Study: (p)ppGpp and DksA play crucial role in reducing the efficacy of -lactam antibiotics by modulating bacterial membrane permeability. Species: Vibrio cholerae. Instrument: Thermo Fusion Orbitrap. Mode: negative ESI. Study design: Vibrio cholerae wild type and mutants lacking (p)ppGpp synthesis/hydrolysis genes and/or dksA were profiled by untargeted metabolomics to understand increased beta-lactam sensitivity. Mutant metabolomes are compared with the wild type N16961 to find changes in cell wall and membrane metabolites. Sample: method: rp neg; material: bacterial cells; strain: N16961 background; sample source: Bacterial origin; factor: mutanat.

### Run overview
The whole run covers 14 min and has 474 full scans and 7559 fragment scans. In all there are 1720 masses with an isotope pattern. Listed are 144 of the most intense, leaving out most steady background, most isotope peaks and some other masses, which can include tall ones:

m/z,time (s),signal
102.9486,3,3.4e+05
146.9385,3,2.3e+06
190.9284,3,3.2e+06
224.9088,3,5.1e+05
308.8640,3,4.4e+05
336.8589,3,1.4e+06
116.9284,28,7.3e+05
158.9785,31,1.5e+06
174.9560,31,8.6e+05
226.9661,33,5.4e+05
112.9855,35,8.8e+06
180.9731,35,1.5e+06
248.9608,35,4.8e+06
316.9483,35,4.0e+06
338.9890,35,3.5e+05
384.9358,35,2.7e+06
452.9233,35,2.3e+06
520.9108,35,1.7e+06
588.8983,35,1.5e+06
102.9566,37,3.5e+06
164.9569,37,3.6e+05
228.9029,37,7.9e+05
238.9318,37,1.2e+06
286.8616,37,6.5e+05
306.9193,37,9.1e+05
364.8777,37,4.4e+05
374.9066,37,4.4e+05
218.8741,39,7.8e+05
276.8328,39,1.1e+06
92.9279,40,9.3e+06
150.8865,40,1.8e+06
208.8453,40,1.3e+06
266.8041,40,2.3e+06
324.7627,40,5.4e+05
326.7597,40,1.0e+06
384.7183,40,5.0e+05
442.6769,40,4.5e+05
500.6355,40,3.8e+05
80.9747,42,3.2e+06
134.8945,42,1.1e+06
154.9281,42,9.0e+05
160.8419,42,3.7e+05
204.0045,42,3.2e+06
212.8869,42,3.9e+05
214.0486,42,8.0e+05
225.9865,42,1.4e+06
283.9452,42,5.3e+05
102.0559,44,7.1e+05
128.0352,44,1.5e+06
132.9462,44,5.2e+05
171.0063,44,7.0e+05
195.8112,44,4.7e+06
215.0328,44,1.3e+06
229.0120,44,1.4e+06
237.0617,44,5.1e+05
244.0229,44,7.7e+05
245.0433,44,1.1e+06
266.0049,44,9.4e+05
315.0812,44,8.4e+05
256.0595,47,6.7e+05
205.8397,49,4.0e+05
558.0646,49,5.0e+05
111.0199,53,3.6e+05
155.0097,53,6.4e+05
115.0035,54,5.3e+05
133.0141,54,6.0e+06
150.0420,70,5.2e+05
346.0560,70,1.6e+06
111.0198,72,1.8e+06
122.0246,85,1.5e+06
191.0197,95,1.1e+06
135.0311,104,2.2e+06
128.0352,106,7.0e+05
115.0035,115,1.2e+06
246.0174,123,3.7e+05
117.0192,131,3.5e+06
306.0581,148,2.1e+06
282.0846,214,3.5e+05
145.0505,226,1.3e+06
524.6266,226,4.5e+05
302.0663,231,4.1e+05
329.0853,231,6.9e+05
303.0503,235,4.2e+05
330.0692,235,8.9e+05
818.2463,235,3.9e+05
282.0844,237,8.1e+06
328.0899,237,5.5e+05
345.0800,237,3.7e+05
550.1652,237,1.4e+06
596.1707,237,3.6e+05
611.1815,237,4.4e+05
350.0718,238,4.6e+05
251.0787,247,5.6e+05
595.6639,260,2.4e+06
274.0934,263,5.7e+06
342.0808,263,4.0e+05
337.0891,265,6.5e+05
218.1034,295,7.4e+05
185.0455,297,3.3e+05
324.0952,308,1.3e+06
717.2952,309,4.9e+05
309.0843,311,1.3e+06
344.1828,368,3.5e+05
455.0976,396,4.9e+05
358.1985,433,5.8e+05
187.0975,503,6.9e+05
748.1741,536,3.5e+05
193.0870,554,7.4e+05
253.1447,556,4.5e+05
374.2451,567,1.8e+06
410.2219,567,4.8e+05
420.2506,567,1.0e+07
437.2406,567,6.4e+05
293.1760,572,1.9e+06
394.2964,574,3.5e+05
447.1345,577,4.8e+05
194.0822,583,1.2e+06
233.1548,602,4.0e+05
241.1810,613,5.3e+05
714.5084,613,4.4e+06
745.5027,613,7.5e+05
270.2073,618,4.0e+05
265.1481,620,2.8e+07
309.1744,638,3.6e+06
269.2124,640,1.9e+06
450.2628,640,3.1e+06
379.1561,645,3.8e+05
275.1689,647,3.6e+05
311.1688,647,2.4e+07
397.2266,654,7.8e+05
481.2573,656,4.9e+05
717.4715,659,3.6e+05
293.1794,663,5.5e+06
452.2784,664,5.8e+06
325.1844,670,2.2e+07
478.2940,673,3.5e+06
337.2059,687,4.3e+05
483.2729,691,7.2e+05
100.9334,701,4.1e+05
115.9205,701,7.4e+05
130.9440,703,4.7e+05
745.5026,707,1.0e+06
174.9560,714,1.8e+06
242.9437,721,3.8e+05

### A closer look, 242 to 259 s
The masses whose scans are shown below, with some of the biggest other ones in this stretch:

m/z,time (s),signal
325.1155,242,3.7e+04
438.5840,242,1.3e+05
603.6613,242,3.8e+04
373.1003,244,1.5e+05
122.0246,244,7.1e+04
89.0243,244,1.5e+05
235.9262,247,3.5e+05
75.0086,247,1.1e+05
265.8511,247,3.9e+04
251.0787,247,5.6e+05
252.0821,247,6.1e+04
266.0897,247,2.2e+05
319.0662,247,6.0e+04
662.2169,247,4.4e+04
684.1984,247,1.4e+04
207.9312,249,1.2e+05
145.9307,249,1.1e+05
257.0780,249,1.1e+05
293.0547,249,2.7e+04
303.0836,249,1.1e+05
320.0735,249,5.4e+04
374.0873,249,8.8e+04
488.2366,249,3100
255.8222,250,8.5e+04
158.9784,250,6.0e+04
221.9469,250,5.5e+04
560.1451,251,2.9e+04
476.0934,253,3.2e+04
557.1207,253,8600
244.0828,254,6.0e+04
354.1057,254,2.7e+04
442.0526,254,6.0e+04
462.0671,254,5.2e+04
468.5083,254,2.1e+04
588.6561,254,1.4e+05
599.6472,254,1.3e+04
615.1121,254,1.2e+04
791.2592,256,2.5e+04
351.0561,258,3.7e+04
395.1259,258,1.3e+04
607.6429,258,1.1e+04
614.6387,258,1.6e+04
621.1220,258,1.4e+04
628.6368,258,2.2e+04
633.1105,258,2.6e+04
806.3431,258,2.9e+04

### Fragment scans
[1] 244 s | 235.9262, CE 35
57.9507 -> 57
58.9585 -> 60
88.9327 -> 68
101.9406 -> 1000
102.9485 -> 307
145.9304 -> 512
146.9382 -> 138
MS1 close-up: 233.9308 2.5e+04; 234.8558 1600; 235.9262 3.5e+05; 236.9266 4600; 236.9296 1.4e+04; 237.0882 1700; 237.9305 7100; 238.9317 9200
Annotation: Reads as inorganic or metal-containing ion. Confidence 0.80.

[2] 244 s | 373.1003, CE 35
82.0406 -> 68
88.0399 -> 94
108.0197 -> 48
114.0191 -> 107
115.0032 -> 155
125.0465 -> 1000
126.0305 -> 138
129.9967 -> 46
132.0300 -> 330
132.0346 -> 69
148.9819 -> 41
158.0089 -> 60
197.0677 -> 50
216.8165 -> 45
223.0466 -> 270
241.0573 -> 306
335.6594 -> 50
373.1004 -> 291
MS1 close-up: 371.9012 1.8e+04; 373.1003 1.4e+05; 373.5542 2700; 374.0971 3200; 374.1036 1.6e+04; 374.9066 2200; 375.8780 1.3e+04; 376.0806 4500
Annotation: [M-H]- of C13H18N4O9; best candidate, uncertain: Nc1c(C(=O)NC(CC(=O)O)C(=O)O)ncn1C1OC(CO)C(O)C1O. Confidence 0.56. Class: Purine nucleosides.
Ranked candidates for C13H18N4O9 [M-H]-:
  0.56 Nc1c(C(=O)NC(CC(=O)O)C(=O)O)ncn1C1OC(CO)C(O)C1O
  0.44 something else
Fragment ions:
  m/z 82.0406 C3H4N3-
  m/z 88.0399 C3H6NO2-
  m/z 108.0197 C4H2N3O-
  m/z 114.0191 C4H4NO3-
  m/z 115.0032 C4H3O4-
  m/z 125.0465 C4H5N4O-
  m/z 126.0305 C4H4N3O2-
  m/z 132.0300 C4H6NO4-
  m/z 158.0089 C5H4NO5-
  m/z 197.0677 C7H9N4O3- loss of C6H8O6
  m/z 241.0573 C8H9N4O5- loss of C5H8O4
  m/z 373.1004 C13H17N4O9- (precursor)

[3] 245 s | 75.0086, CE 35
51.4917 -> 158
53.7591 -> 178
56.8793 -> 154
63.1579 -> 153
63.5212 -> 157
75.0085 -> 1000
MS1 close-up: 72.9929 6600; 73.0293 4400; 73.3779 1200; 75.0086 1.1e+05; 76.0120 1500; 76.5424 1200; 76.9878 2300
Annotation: The ion is C2H3O3-. A better scan would help confirm this.

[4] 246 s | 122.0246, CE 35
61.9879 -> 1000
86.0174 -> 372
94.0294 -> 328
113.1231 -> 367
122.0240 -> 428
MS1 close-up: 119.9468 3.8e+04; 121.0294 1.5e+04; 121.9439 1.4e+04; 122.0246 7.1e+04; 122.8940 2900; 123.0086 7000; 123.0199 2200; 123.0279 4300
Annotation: Tentative composition C6H4NO2-. A better scan would help confirm this. Some main peaks are unassigned, so the spectrum may be mixed.

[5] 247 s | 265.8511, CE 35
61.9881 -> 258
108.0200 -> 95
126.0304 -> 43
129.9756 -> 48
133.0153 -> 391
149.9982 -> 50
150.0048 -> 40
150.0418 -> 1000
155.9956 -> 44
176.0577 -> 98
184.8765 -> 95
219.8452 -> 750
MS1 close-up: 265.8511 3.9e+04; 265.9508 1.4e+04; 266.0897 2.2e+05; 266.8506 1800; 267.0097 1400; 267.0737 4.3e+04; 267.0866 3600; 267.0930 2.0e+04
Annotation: Reads as inorganic or metal-containing ion. A better scan would help confirm this. Confidence 0.78. The spectrum may be mixed.

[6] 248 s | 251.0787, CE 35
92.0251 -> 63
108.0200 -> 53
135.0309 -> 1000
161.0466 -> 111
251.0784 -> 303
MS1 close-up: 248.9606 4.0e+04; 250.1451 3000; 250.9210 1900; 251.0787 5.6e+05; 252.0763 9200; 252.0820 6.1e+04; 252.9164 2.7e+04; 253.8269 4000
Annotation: [M-H]-, C10H12N4O4, O=c1[nH]cnc2c1ncn2C1CC(O)C(CO)O1, Deoxyinosine [level 2]. Belongs to Nucleosides, nucleotides, and analogues / Purine nucleosides.
Fragment ions:
  m/z 92.0251 C4H2N3- loss of C6H9NO4
  m/z 108.0200 C4H2N3O- loss of C6H9NO3
  m/z 135.0309 C5H3N4O- (*n1cnc2c(=O)[nH]cnc21)
  m/z 161.0466 C7H5N4O- loss of C3H6O3
  m/z 251.0784 C10H11N4O4- (precursor)

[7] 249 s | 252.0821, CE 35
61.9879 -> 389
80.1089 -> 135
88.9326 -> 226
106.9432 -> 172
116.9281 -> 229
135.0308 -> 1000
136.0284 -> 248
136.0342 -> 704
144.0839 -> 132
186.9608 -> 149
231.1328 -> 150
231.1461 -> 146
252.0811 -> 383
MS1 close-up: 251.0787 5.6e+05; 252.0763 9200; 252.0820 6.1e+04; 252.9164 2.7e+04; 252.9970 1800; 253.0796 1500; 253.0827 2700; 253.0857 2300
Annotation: The ion is C10H11N4O4-. The selected precursor is its M+1 isotope peak.

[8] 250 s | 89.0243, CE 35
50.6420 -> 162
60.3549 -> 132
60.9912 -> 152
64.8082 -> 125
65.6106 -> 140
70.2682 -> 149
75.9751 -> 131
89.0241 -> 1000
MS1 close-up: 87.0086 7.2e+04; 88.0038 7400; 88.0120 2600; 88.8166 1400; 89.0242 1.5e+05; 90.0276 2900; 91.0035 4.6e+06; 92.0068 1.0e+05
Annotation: Tentative composition C3H5O3-. A better scan would help confirm this.

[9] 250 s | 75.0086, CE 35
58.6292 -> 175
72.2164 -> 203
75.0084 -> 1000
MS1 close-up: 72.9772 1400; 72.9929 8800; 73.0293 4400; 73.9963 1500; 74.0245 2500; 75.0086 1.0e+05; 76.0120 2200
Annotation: The ion is C2H3O3-. A better scan would help confirm this.

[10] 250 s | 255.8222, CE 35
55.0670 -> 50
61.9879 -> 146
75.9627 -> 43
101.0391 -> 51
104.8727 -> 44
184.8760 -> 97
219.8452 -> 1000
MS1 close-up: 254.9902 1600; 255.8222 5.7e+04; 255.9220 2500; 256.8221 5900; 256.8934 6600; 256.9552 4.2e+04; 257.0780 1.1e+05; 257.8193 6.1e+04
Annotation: Reads as inorganic or metal-containing ion. A better scan would help confirm this. Confidence 0.78.

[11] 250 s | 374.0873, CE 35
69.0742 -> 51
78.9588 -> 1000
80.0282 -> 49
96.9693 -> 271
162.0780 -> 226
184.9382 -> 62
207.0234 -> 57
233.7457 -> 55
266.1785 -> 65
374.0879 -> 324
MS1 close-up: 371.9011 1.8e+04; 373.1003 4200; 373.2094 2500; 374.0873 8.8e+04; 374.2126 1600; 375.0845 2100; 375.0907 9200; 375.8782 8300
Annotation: Likely formula C12H18N5O7P ([M-H]-, ion C12H17N5O7P-). Confidence 0.98. Class: Purine nucleotides.
Ranked candidates for C12H18N5O7P [M-H]-:
  0.14 CCNc1ncnc2c1ncn2C1OC(COP(=O)(O)O)C(O)C1O (in silico)
  0.08 CN(C)c1ncnc2c1ncn2C1OC(CO)C(OP(=O)(O)O)C1O
  0.07 N(6),N(6)-dimethyl-AMP, CN(C)c1ncnc2c1ncn2C1OC(COP(=O)(O)O)C(O)C1O
  0.71 something else
Fragment ions:
  m/z 78.9588 O3P-
  m/z 96.9693 H2O4P-
  m/z 162.0780 C7H8N5-
  m/z 374.0879 C12H17N5O7P- (precursor)

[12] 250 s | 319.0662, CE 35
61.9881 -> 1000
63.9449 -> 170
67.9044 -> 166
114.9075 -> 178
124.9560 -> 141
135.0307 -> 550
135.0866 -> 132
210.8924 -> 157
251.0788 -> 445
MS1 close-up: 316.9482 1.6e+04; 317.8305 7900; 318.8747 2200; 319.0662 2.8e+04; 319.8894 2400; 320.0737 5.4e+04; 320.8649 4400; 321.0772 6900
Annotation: Elutes with scan 6, and the two masses fit one molecule, C10H12N4O4, as [M-H]- there and [M-H+HCOONa]- here. That would make the ion C11H12N4NaO6-.
Fragment ions:
  m/z 251.0788 C10H11N4O4- loss of CHNaO2

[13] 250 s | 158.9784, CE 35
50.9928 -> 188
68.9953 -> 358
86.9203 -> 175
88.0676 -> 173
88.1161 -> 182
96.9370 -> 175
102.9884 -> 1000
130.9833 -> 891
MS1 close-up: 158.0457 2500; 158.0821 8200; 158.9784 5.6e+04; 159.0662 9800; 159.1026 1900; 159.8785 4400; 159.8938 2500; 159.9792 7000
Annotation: Probably not a sample metabolite as such: magnesium adduct ion, MgC3H3O6-. A better scan would help confirm this. Confidence 0.84.

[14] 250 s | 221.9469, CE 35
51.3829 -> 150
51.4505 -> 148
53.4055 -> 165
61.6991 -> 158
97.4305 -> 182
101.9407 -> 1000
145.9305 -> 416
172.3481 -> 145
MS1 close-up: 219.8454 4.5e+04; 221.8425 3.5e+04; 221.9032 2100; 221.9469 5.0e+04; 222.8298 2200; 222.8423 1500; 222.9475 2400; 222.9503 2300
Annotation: Reads as inorganic or metal-containing ion. A better scan would help confirm this. Confidence 0.78.

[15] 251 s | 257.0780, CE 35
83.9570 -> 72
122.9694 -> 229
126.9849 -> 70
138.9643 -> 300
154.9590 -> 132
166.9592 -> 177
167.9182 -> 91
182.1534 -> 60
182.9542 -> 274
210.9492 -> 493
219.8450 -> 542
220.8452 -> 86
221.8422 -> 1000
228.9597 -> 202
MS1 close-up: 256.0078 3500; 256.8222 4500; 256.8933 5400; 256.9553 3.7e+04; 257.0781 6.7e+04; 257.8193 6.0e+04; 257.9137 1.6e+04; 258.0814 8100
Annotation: Reads as inorganic or metal-containing ion. Confidence 0.80. The spectrum may be mixed.

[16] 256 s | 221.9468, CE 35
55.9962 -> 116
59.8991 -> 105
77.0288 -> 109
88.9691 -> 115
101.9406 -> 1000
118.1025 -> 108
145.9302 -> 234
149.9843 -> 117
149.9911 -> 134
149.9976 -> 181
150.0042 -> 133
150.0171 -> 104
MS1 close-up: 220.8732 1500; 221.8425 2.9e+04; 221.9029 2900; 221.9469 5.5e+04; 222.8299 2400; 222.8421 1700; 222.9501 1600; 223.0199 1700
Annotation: Reads as inorganic or metal-containing ion. Confidence 0.80.

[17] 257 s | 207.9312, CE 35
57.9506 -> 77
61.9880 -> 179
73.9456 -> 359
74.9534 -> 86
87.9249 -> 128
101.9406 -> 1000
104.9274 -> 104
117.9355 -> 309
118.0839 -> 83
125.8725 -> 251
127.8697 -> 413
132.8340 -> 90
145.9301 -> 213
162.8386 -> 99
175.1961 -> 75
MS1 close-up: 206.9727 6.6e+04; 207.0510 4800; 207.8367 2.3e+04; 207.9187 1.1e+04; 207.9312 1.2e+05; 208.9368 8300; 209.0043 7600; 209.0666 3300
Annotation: Reads as inorganic or metal-containing ion. Confidence 0.80.

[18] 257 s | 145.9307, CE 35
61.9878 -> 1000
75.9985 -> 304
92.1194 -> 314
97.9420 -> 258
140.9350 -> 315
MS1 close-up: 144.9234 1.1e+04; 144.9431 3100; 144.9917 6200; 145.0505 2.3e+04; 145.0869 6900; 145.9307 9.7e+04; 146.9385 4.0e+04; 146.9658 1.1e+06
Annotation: Reads as inorganic or metal-containing ion. Confidence 0.65.

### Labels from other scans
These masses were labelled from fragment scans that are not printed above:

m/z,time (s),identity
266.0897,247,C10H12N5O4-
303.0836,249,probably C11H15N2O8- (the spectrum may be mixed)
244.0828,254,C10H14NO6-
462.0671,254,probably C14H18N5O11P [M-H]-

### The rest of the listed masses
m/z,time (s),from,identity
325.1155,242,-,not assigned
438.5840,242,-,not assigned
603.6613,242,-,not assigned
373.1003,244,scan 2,"tentatively Nc1c(C(=O)NC(CC(=O)O)C(=O)O)ncn1C1OC(CO)C(O)C1O, C13H18N4O9 [M-H]-"
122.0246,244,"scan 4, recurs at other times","tentatively C6H4NO2- (the spectrum may be mixed) (perhaps background, or a peak's tail)"
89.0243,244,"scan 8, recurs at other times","tentatively C3H5O3- (perhaps background, or a peak's tail)"
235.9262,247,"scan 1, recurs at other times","probably an inorganic or metal-containing ion (perhaps background, or a peak's tail)"
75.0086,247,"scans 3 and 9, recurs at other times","probably C2H3O3- (perhaps background, or a peak's tail)"
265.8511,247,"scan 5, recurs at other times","probably an inorganic or metal-containing ion (perhaps background, or a peak's tail)"
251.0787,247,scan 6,"putatively Deoxyinosine, C10H12N4O4 [M-H]-"
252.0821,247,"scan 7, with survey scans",probably an isotope peak of 251.0787
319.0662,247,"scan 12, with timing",probably [M-H+HCOONa]- of the molecule that gives 251.0787 (putatively Deoxyinosine)
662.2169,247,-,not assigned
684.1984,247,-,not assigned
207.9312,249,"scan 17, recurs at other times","probably an inorganic or metal-containing ion (perhaps background, or a peak's tail)"
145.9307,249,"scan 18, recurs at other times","probably an inorganic or metal-containing ion (perhaps background, or a peak's tail)"
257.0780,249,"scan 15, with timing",probably [M-H]- of the molecule that gives 303.0836 (C10H14N2O6)
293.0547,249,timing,probably [M+Cl]- of the molecule that gives 303.0836 (C10H14N2O6)
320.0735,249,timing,probably [M+NO3]- of the molecule that gives 303.0836 (C10H14N2O6)
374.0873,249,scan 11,probably C12H18N5O7P [M-H]-
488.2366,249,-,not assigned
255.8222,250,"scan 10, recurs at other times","probably an inorganic or metal-containing ion (perhaps background, or a peak's tail)"
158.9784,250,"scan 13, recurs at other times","probably a magnesium adduct ion (perhaps background, or a peak's tail)"
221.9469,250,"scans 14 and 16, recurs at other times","probably an inorganic or metal-containing ion (perhaps background, or a peak's tail)"
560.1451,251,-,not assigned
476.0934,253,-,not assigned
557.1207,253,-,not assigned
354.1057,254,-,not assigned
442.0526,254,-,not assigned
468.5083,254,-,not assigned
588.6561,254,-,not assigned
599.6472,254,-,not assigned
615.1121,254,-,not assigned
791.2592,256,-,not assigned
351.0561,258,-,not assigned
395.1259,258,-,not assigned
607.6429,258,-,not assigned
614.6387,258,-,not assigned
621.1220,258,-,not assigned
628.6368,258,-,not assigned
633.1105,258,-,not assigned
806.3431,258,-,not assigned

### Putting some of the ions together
- At 247 s, 2 masses probably come from one molecule, putatively Deoxyinosine (C10H12N4O4): 251.0787 [M-H]- and 319.0662 [M-H+HCOONa]-.
- At 249 s, 4 masses probably come from one molecule, C10H14N2O6: 303.0836 [M+HCOO]-, 257.0780 [M-H]-, 293.0547 [M+Cl]- and 320.0735 [M+NO3]-.